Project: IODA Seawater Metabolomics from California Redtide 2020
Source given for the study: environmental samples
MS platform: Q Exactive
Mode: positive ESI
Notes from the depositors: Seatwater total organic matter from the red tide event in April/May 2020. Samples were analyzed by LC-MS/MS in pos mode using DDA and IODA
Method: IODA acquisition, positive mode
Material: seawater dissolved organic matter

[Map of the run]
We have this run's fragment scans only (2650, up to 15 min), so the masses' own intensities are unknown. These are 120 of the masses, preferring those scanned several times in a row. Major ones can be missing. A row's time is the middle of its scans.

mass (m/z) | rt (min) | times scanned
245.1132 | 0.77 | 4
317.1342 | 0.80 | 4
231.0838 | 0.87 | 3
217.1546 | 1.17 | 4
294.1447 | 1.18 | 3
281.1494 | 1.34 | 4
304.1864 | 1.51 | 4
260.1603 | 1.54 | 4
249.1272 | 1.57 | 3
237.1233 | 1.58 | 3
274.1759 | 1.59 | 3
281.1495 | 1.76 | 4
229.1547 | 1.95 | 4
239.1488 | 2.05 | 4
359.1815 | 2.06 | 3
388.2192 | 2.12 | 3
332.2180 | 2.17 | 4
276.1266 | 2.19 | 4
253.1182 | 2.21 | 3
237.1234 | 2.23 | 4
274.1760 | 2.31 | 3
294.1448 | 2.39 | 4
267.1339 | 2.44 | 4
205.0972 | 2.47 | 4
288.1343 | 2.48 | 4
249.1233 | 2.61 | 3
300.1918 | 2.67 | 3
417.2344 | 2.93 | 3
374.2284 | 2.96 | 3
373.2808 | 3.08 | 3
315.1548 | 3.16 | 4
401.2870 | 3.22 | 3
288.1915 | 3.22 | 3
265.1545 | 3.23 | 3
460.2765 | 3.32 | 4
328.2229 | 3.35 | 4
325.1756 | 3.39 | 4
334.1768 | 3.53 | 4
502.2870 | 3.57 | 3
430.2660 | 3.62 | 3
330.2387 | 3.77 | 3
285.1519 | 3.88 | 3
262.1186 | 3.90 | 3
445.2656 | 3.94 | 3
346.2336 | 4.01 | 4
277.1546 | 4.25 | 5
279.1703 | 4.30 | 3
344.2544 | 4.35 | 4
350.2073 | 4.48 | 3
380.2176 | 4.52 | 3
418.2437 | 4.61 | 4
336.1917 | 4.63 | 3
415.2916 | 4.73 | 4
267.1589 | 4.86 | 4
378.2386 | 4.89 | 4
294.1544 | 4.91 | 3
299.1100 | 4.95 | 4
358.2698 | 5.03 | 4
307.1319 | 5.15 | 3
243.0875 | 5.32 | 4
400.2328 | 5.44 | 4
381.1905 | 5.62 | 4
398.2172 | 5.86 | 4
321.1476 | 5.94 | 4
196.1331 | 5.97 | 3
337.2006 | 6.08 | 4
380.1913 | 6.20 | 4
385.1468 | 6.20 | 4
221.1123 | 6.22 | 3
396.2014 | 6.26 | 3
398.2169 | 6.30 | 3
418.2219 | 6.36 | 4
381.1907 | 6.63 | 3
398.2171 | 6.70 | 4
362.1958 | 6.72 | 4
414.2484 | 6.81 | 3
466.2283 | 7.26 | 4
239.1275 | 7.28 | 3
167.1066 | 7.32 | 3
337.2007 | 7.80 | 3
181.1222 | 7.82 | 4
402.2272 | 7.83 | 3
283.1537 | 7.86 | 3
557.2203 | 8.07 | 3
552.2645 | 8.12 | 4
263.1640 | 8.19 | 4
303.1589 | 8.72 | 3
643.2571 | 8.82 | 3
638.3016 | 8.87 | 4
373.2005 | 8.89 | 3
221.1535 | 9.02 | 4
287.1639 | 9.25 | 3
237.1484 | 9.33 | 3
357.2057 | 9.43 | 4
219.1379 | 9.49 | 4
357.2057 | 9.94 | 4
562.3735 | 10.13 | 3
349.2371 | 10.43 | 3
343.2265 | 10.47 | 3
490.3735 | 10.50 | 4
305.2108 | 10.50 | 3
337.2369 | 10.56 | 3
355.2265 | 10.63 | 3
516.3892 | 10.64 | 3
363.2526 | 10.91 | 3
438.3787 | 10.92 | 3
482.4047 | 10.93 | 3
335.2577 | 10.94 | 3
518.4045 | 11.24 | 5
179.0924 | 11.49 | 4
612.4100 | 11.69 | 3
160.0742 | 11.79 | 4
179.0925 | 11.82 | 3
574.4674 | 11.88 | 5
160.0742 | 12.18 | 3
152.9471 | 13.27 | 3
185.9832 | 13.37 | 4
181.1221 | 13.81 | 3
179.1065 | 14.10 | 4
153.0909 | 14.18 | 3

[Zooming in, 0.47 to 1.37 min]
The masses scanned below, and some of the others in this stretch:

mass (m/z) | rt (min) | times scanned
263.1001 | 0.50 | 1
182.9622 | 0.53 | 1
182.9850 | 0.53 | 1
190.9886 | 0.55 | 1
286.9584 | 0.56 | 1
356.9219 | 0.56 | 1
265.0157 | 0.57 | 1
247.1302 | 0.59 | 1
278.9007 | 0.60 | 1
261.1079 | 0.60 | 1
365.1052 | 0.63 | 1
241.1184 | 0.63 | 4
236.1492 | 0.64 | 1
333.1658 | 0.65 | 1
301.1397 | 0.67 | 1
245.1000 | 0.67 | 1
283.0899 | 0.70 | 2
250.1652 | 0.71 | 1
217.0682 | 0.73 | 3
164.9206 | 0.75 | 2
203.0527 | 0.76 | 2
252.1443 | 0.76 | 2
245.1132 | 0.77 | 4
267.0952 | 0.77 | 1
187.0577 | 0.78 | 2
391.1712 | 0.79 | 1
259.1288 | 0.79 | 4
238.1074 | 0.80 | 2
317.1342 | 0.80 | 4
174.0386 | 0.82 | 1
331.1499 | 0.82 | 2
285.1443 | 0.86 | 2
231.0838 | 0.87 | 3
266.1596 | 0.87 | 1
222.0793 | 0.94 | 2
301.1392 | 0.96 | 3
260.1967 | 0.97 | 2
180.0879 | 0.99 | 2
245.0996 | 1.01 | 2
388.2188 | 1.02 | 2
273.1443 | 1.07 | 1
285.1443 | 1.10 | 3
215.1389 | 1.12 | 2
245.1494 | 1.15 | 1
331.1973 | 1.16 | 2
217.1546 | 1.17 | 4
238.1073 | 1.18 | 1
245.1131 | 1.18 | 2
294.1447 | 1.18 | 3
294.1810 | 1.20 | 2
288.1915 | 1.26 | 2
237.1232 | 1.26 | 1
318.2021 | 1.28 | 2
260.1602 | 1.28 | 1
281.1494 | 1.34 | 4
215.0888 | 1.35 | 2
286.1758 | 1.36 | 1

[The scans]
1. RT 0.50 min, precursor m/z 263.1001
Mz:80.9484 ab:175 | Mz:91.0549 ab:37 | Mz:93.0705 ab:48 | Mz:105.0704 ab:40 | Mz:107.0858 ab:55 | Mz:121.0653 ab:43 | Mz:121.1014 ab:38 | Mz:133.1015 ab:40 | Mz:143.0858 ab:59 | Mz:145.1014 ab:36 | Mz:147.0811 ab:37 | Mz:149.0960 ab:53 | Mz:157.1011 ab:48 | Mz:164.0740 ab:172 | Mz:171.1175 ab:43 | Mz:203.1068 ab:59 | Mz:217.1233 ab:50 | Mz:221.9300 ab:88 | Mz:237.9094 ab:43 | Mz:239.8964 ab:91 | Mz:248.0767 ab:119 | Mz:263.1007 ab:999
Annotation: The ion is C11H16N2NaO4+. Another ion of the same compound would help confirm this.

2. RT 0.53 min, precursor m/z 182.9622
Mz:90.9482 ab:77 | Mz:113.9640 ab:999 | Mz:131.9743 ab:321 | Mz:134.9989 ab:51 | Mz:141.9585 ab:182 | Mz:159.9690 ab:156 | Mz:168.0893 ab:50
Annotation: Likely inorganic or metal-containing ion. (p = 0.80)

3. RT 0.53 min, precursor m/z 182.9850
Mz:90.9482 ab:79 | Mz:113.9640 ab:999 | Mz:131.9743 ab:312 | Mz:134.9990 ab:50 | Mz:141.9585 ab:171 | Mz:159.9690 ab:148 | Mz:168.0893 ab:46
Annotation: Likely inorganic or metal-containing ion. (p = 0.80)

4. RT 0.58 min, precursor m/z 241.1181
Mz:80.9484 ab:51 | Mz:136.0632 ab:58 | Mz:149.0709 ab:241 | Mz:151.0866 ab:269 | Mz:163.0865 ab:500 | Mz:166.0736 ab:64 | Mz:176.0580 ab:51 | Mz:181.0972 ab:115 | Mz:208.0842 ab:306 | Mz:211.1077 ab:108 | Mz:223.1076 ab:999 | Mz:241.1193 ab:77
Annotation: Likely formula C11H16N2O4 ([M+H]+, ion C11H17N2O4+). (p = 0.97).
Assigned peaks:
241.1193 = C11H17N2O4+ precursor
223.1076 = C11H15N2O3+ (loss of H2O)
211.1077 = C10H15N2O3+ (loss of CH2O)
208.0842 = C10H12N2O3+•
181.0972 = C9H13N2O2+ (loss of C2H4O2)
163.0865 = C9H11N2O+ (loss of C2H6O3)
151.0866 = C8H11N2O+ (loss of C3H6O3)
149.0709 = C8H9N2O+ (loss of C3H8O3)

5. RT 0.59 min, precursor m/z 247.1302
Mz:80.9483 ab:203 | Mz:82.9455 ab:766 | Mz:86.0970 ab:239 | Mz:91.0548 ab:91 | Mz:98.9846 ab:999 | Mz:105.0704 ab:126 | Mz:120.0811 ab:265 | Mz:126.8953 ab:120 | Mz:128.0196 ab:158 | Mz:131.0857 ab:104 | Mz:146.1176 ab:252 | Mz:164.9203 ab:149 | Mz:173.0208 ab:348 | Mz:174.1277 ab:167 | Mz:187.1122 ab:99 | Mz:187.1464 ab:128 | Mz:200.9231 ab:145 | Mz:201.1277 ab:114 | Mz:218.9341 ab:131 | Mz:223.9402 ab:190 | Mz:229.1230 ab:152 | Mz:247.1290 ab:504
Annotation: By mass alone: 174.1277 C12H16N+, 146.1176 C7H16NO2+, 105.0704 C8H9+, 91.0548 C7H7+, 86.0970 C5H12N+. Possible markers: 86.0970 (leucine or isoleucine immonium).

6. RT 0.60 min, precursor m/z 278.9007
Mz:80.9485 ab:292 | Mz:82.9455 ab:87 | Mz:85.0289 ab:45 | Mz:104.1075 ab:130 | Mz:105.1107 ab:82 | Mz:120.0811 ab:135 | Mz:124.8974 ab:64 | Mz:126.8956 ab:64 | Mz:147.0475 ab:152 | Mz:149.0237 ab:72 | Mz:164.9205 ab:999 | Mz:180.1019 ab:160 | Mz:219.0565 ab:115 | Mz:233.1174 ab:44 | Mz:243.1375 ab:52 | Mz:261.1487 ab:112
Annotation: No annotation.

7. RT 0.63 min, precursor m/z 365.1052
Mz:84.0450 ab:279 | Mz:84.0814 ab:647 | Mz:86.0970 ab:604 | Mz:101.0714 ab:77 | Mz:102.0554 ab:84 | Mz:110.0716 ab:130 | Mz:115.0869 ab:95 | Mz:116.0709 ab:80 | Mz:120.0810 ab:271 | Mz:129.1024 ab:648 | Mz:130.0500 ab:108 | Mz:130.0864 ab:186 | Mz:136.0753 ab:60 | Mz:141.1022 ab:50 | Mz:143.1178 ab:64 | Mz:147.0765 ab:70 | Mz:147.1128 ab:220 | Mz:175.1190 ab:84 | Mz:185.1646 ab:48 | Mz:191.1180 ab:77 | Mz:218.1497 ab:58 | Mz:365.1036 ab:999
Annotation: Tentative formulas, best first: C10H17N6O9+ 0.10. By mass alone: 147.1128 C6H15N2O2+, 147.0765 C5H11N2O3+, 143.1178 C7H15N2O+, 141.1022 C7H13N2O+, 136.0753 C8H10NO+, 130.0864 C6H12NO2+, 130.0500 C5H8NO3+, 129.1024 C6H13N2O+, 120.0810 C8H10N+, 116.0709 C5H10NO2+, 115.0869 C5H11N2O+, 110.0716 C5H8N3+, 102.0554 C4H8NO2+, 101.0714 C4H9N2O+, 86.0970 C5H12N+, 84.0814 C5H10N+, 84.0450 C4H6NO+. Possible markers: 120.0810 (phenylalanine immonium), 110.0716 (histidine immonium), 86.0970 (leucine or isoleucine immonium).

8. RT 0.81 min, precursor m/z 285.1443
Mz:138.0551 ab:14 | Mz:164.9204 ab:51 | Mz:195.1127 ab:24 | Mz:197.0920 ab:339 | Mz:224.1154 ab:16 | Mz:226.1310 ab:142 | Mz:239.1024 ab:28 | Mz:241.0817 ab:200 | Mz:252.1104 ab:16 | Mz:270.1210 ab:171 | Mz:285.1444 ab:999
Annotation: [M+H]+, C13H20N2O5, CC=CNC1=C(OC)C(=NCC(=O)O)CC(O)(CO)C1, Palythene [level 2] Ambiguous: CCC=NC1=C(OC)C(=NCC(=O)O)CC(O)(CO)C1 fits too. Belongs to Organic acids and derivatives > Carboxylic acids and derivatives.
Assigned peaks:
285.1444 = C13H21N2O5+ precursor
270.1210 = C12H18N2O5+•
241.0817 = C10H13N2O5+ (loss of C3H8)
239.1024 = C11H15N2O4+ (loss of C2H6O)
226.1310 = C11H18N2O3+•
197.0920 = C9H13N2O3+ (loss of C4H8O2)
195.1127 = C10H15N2O2+ (loss of C3H6O3)
138.0551 = C7H8NO2+

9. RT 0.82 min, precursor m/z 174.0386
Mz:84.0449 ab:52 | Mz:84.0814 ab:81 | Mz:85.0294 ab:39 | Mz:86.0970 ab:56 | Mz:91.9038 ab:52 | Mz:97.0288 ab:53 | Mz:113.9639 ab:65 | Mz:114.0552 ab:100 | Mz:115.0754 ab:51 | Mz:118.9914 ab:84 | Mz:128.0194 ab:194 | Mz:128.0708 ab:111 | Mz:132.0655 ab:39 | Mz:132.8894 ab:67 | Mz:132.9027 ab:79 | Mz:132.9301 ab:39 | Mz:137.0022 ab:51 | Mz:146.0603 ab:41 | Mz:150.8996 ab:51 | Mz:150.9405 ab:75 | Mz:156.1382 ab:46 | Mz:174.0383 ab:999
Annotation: The ion is C5H5N5NaO+. Another ion of the same compound would help confirm this.

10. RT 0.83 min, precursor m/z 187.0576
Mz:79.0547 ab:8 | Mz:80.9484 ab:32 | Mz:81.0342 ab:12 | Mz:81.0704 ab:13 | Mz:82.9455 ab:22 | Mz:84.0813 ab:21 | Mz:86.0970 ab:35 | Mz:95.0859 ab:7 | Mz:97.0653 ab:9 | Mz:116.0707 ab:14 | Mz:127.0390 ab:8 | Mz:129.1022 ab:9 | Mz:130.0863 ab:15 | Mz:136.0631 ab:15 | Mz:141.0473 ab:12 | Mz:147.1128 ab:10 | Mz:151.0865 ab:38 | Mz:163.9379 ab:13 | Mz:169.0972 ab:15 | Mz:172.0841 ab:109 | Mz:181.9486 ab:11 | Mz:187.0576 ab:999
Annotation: Unassigned.

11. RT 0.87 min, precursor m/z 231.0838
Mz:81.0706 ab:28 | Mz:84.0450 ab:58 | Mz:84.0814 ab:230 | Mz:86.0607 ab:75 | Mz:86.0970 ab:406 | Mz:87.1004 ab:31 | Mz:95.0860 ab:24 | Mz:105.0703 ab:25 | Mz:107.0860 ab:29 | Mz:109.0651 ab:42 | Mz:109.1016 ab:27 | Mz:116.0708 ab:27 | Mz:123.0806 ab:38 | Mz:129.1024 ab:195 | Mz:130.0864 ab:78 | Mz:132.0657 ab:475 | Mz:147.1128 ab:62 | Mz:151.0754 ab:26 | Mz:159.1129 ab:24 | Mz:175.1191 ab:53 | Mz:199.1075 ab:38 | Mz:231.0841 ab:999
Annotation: By mass alone: 107.0860 C8H11+, 105.0703 C8H9+.

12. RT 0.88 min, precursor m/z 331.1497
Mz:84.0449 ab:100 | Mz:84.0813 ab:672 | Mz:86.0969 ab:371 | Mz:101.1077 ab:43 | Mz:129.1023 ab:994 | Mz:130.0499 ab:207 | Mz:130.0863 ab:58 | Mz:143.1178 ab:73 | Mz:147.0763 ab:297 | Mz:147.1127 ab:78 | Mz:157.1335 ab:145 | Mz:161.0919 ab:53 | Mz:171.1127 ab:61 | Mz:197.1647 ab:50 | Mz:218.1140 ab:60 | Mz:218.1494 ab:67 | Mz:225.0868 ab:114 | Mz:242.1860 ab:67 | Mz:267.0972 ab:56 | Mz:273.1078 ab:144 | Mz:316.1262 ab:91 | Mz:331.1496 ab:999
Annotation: Likely formula C14H22N2O7 ([M+H]+, ion C14H23N2O7+). (p = 0.87). Likely class: Carboxylic acids and derivatives. A better scan would help confirm this.
Ranked candidates for C14H22N2O7 [M+H]+:
Euhalothece-362, COC1=C(NC(C)C(=O)O)CC(O)(CO)CC1=NC=C(O)CO: 7%
COC1=C(NCCCC(=O)O)CC(O)(CO)CC1=NCC(=O)O: 7%
COC1=C(NC=CCO)CC(O)(CO)CC1=NC(CO)C(=O)O (in silico): 4%
none of these: 82%
Assigned peaks:
331.1496 = C14H23N2O7+ precursor
273.1078 = C11H17N2O6+ (loss of C3H6O)
267.0972 = C12H15N2O5+
225.0868 = C10H13N2O4+
197.1647 = C11H21N2O+
171.1127 = C8H15N2O2+
161.0919 = C6H13N2O3+
157.1335 = C8H17N2O+
147.1127 = C6H15N2O2+
147.0763 = C5H11N2O3+
143.1178 = C7H15N2O+
130.0863 = C6H12NO2+
130.0499 = C5H8NO3+
129.1023 = C6H13N2O+
101.1077 = C5H13N2+
86.0969 = C5H12N+
84.0813 = C5H10N+
84.0449 = C4H6NO+

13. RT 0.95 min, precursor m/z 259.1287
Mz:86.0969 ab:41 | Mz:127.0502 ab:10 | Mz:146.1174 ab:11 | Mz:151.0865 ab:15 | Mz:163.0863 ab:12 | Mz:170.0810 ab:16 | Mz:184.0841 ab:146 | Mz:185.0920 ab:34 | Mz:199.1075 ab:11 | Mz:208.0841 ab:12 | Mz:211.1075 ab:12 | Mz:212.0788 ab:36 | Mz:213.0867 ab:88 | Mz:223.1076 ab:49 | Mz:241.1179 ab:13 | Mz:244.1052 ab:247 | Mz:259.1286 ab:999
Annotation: Likely formula C11H18N2O5 ([M+H]+, ion C11H19N2O5+). (p = 0.99).
Ranked candidates for C11H18N2O5 [M+H]+:
aplysiapalythine C, CN=C1CC(O)(CO)CC(NCC(=O)O)=C1OC: 29%
COC1=C(NC=C(O)CO)CC(O)(CO)CC1=N (in silico): 6%
none of these: 65%
Assigned peaks:
259.1286 = C11H19N2O5+ precursor
244.1052 = C10H16N2O5+•
241.1179 = C11H17N2O4+ (loss of H2O)
223.1076 = C11H15N2O3+ (loss of 2 H2O)
213.0867 = C9H13N2O4+ (loss of C2H6O)
212.0788 = C9H12N2O4+•
211.1075 = C10H15N2O3+ (loss of CH4O2)
199.1075 = C9H15N2O3+ (loss of C2H4O2)
185.0920 = C8H13N2O3+ (loss of C3H6O2)
184.0841 = C8H12N2O3+•
170.0810 = C8H12NO3+ (loss of C3H7NO2)
163.0863 = C9H11N2O+
151.0865 = C8H11N2O+
146.1174 = C7H16NO2+
127.0502 = C5H7N2O2+
86.0969 = C5H12N+

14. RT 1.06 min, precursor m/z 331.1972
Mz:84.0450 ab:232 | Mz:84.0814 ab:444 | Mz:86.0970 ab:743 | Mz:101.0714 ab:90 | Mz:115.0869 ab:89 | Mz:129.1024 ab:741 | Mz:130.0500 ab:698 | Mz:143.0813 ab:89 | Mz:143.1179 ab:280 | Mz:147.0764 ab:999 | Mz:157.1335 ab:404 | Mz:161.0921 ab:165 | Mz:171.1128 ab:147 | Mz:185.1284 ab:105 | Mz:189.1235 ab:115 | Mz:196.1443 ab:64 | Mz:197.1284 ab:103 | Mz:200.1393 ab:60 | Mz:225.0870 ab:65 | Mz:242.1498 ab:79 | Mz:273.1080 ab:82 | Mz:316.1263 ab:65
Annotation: Likely formula C14H26N4O5 ([M+H]+, ion C14H27N4O5+). (p = 0.99). Likely class: Polypeptides.
Assigned peaks:
242.1498 = C11H20N3O3+ (loss of C3H7NO2)
200.1393 = C9H18N3O2+
197.1284 = C10H17N2O2+
196.1443 = C10H18N3O+
189.1235 = C8H17N2O3+
185.1284 = C9H17N2O2+
171.1128 = C8H15N2O2+
161.0921 = C6H13N2O3+
157.1335 = C8H17N2O+
147.0764 = C5H11N2O3+
143.1179 = C7H15N2O+
143.0813 = C6H11N2O2+
130.0500 = C5H8NO3+
129.1024 = C6H13N2O+
115.0869 = C5H11N2O+
101.0714 = C4H9N2O+
86.0970 = C5H12N+
84.0814 = C5H10N+
84.0450 = C4H6NO+

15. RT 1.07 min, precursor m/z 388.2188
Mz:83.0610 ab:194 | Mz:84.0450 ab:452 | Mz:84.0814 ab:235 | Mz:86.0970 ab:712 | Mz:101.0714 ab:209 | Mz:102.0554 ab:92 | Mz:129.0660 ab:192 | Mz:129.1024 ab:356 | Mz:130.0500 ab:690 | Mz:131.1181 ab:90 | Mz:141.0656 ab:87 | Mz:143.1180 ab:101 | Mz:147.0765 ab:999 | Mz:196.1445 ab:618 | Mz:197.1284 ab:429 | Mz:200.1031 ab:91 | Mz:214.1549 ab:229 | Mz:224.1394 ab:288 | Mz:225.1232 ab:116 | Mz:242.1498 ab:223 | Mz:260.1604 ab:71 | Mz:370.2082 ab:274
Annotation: Likely formula C16H29N5O6 ([M+H]+, ion C16H30N5O6+). (p = 1.00). Likely class: Polypeptides.
Ranked candidates for C16H29N5O6 [M+H]+:
Gln-Leu-Gln, CC(C)CC(NC(=O)C(N)CCC(N)=O)C(=O)NC(CCC(N)=O)C(=O)O: 43%
Gln-Ile-Gln, CCC(C)C(NC(=O)C(N)CCC(N)=O)C(=O)NC(CCC(N)=O)C(=O)O: 6%
none of these: 51%
Assigned peaks:
370.2082 = C16H28N5O5+ (loss of H2O)
260.1604 = C11H22N3O4+
242.1498 = C11H20N3O3+
225.1232 = C11H17N2O3+
224.1394 = C11H18N3O2+
214.1549 = C10H20N3O2+
200.1031 = C8H14N3O3+
197.1284 = C10H17N2O2+
196.1445 = C10H18N3O+
147.0765 = C5H11N2O3+
143.1180 = C7H15N2O+
141.0656 = C6H9N2O2+
131.1181 = C6H15N2O+
130.0500 = C5H8NO3+
129.1024 = C6H13N2O+
129.0660 = C5H9N2O2+
102.0554 = C4H8NO2+
101.0714 = C4H9N2O+
86.0970 = C5H12N+
84.0814 = C5H10N+
84.0450 = C4H6NO+
83.0610 = C4H7N2+

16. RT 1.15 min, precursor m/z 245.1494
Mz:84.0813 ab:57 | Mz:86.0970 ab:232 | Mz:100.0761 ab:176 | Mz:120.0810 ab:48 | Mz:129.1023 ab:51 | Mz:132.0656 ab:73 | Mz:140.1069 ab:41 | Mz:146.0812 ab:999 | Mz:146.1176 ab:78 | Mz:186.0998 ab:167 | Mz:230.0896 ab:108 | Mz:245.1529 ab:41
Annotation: Likely formula C11H20N2O4 ([M+H]+, ion C11H21N2O4+). (p = 0.89). Likely class: Carboxylic acids and derivatives.
Assigned peaks:
146.1176 = C7H16NO2+ (loss of C4H5NO2)
146.0812 = C6H12NO3+ (loss of C5H9NO)
140.1069 = C8H14NO+
132.0656 = C5H10NO3+
129.1023 = C6H13N2O+
120.0810 = C8H10N+
100.0761 = C5H10NO+
86.0970 = C5H12N+
84.0813 = C5H10N+

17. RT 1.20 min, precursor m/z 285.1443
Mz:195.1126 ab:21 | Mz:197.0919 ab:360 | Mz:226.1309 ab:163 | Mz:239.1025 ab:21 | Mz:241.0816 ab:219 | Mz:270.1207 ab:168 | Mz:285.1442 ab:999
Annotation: Palythene, C13H20N2O5, [M+H]+, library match (level 2). SMILES CC=CNC1=C(OC)C(=NCC(=O)O)CC(O)(CO)C1 Ambiguous: CCC=NC1=C(OC)C(=NCC(=O)O)CC(O)(CO)C1 fits too.
Assigned peaks:
285.1442 = C13H21N2O5+ precursor
270.1207 = C12H18N2O5+•
241.0816 = C10H13N2O5+ (loss of C3H8)
239.1025 = C11H15N2O4+ (loss of C2H6O)
226.1309 = C11H18N2O3+•
197.0919 = C9H13N2O3+ (loss of C4H8O2)
195.1126 = C10H15N2O2+ (loss of C3H6O3)

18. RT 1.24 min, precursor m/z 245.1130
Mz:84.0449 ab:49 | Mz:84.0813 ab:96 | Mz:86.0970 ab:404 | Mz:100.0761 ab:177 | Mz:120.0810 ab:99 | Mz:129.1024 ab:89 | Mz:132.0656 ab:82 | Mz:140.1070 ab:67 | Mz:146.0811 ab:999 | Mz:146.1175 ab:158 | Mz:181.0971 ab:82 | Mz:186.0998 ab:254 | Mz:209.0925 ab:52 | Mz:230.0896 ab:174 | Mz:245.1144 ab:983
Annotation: The ion is C10H17N2O5+. (p = 1.00). Likely class: Carboxylic acids and derivatives.
Assigned peaks:
245.1144 = C10H17N2O5+ precursor
230.0896 = C9H14N2O5+•
209.0925 = C10H13N2O3+ (loss of 2 H2O)
181.0971 = C9H13N2O2+ (loss of CH2O2 + H2O)
146.1175 = C7H16NO2+ (loss of C3HNO3)
146.0811 = C6H12NO3+ (loss of C4H5NO2)
140.1070 = C8H14NO+
132.0656 = C5H10NO3+
129.1024 = C6H13N2O+
120.0810 = C8H10N+
100.0761 = C5H10NO+
86.0970 = C5H12N+
84.0813 = C5H10N+
84.0449 = C4H6NO+

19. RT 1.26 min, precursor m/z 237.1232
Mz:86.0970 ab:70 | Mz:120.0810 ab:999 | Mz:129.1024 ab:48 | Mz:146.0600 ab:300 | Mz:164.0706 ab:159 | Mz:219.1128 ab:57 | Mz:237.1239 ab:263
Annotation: Likely formula C12H16N2O3 ([M+H]+, ion C12H17N2O3+). A better scan would help confirm this. (p = 0.78).
Assigned peaks:
237.1239 = C12H17N2O3+ precursor
219.1128 = C12H15N2O2+ (loss of H2O)
164.0706 = C9H10NO2+ (loss of C3H7NO)
146.0600 = C9H8NO+ (loss of C3H9NO2)
129.1024 = C6H13N2O+
120.0810 = C8H10N+
86.0970 = C5H12N+

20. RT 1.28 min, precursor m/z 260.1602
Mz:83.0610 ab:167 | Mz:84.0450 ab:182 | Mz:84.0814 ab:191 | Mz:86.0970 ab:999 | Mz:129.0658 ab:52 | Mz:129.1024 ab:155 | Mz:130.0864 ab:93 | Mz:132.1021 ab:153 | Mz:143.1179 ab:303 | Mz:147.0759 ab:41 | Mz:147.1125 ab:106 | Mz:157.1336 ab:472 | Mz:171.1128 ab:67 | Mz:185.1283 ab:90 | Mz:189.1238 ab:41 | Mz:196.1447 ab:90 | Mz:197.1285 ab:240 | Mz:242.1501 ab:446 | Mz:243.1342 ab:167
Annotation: Likely formula C11H21N3O4 ([M+H]+, ion C11H22N3O4+). (p = 1.00). Likely class: Carboxylic acids and derivatives.
Assigned peaks:
243.1342 = C11H19N2O4+ (loss of NH3)
242.1501 = C11H20N3O3+ (loss of H2O)
197.1285 = C10H17N2O2+ (loss of CH5NO2)
196.1447 = C10H18N3O+ (loss of CH2O2 + H2O)
189.1238 = C8H17N2O3+ (loss of C3H5NO)
185.1283 = C9H17N2O2+ (loss of C2H5NO2)
171.1128 = C8H15N2O2+ (loss of C3H7NO2)
157.1336 = C8H17N2O+
147.1125 = C6H15N2O2+
147.0759 = C5H11N2O3+
143.1179 = C7H15N2O+
132.1021 = C6H14NO2+
130.0864 = C6H12NO2+
129.1024 = C6H13N2O+
129.0658 = C5H9N2O2+
86.0970 = C5H12N+
84.0814 = C5H10N+
84.0450 = C4H6NO+
83.0610 = C4H7N2+

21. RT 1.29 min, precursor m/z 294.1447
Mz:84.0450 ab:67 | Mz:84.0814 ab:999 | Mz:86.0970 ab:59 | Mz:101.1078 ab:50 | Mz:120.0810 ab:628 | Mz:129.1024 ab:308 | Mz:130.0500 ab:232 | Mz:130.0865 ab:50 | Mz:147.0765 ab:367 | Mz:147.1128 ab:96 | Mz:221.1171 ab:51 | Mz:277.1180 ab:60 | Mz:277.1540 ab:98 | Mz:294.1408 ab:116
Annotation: C14H19N3O4, [M+H]+: Phe-Gln or an isomer (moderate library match). NC(=O)CCC(NC(=O)C(N)Cc1ccccc1)C(=O)O. Compound class: Carboxylic acids and derivatives.
Assigned peaks:
277.1180 = C14H17N2O4+ (loss of NH3)
147.1128 = C6H15N2O2+
147.0765 = C5H11N2O3+
130.0865 = C6H12NO2+
130.0500 = C5H8NO3+
129.1024 = C6H13N2O+
120.0810 = C8H10N+
101.1078 = C5H13N2+
86.0970 = C5H12N+
84.0814 = C5H10N+
84.0450 = C4H6NO+

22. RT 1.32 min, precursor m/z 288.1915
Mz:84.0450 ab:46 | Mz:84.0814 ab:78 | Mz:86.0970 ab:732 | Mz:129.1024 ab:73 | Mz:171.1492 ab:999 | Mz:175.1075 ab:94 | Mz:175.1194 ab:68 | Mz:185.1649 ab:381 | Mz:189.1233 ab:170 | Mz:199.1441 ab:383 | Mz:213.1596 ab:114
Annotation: Likely formula C13H25N3O4 ([M+H]+, ion C13H26N3O4+). (p = 1.00). Likely class: Polypeptides.
Assigned peaks:
213.1596 = C11H21N2O2+ (loss of C2H5NO2)
199.1441 = C10H19N2O2+ (loss of C3H7NO2)
189.1233 = C8H17N2O3+ (loss of C5H9NO)
185.1649 = C10H21N2O+
175.1075 = C7H15N2O3+
171.1492 = C9H19N2O+
129.1024 = C6H13N2O+
86.0970 = C5H12N+
84.0814 = C5H10N+
84.0450 = C4H6NO+

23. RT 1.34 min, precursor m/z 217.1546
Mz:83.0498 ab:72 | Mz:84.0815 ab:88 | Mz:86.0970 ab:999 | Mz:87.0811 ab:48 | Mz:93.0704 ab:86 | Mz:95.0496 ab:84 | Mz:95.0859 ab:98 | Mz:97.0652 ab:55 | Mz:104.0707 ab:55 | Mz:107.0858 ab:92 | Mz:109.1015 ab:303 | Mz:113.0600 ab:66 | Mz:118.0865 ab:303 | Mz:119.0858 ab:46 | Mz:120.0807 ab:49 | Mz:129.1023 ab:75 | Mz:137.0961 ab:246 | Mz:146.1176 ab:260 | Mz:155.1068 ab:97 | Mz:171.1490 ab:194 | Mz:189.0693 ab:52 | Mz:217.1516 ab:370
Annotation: Likely formula C10H20N2O3 ([M+H]+, ion C10H21N2O3+). (p = 0.94). Likely class: Carboxylic acids and derivatives.
Assigned peaks:
171.1490 = C9H19N2O+ (loss of CH2O2)
155.1068 = C9H15O2+ (loss of CH6N2O)
146.1176 = C7H16NO2+ (loss of C3H5NO)
137.0961 = C9H13O+
129.1023 = C6H13N2O+ (loss of C4H8O2)
120.0807 = C8H10N+
119.0858 = C9H11+
118.0865 = C5H12NO2+ (loss of C5H9NO)
113.0600 = C6H9O2+
109.1015 = C8H13+
107.0858 = C8H11+
104.0707 = C4H10NO2+
97.0652 = C6H9O+
95.0859 = C7H11+
95.0496 = C6H7O+
93.0704 = C7H9+
87.0811 = C5H11O+
86.0970 = C5H12N+
84.0815 = C5H10N+
83.0498 = C5H7O+

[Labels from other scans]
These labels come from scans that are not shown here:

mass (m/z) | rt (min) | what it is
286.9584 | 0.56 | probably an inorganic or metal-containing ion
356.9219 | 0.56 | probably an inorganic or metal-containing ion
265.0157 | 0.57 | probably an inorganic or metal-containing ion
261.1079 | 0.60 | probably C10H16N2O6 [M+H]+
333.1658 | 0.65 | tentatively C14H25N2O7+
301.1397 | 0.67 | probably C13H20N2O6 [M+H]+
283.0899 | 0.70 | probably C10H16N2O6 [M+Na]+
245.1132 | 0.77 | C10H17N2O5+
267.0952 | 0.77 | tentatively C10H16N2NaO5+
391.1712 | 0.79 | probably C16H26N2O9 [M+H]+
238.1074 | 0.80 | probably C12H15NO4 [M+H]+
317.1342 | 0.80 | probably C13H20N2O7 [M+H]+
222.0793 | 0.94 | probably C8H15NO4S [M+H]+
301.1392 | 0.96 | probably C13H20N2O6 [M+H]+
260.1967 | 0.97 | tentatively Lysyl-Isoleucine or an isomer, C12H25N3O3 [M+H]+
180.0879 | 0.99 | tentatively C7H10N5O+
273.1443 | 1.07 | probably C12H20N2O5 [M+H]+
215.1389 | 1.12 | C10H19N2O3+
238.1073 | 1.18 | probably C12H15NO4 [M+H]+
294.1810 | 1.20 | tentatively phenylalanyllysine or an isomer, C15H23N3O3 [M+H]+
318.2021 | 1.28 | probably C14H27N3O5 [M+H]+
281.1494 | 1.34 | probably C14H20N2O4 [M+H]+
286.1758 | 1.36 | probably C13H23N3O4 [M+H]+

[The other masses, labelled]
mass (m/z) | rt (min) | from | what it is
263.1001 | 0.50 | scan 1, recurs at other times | probably C11H16N2NaO4+ (perhaps background, or a peak's tail)
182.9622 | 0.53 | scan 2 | probably an inorganic or metal-containing ion
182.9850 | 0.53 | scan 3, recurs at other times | probably an inorganic or metal-containing ion (perhaps background, or a peak's tail)
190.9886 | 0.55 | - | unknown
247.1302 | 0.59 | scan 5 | unknown
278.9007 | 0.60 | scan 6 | unknown
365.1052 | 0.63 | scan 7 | unknown
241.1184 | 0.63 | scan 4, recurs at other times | probably C11H16N2O4 [M+H]+ (perhaps background, or a peak's tail)
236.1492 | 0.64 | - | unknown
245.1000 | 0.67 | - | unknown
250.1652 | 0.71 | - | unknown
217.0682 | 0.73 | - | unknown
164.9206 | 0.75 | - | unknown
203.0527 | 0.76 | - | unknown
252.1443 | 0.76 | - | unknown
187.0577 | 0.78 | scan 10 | unknown
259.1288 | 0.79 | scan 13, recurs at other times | probably C11H18N2O5 [M+H]+ (perhaps background, or a peak's tail)
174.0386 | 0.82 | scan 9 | probably C5H5N5NaO+
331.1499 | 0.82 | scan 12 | probably C14H22N2O7 [M+H]+
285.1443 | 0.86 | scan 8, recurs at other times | putatively Palythene or an isomer, C13H20N2O5 [M+H]+ (perhaps background, or a peak's tail)
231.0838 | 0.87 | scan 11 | unknown
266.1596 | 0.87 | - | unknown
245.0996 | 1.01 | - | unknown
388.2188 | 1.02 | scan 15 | probably C16H29N5O6 [M+H]+
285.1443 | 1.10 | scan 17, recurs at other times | putatively Palythene or an isomer, C13H20N2O5 [M+H]+ (perhaps background, or a peak's tail)
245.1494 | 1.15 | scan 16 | probably C11H20N2O4 [M+H]+
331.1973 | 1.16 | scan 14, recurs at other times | probably C14H26N4O5 [M+H]+ (perhaps background, or a peak's tail)
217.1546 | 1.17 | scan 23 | probably C10H20N2O3 [M+H]+
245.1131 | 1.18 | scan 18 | C10H17N2O5+
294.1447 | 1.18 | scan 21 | tentatively Phe-Gln or an isomer, C14H19N3O4 [M+H]+
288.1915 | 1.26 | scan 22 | probably C13H25N3O4 [M+H]+
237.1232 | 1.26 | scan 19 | probably C12H16N2O3 [M+H]+
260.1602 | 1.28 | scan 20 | probably C11H21N3O4 [M+H]+
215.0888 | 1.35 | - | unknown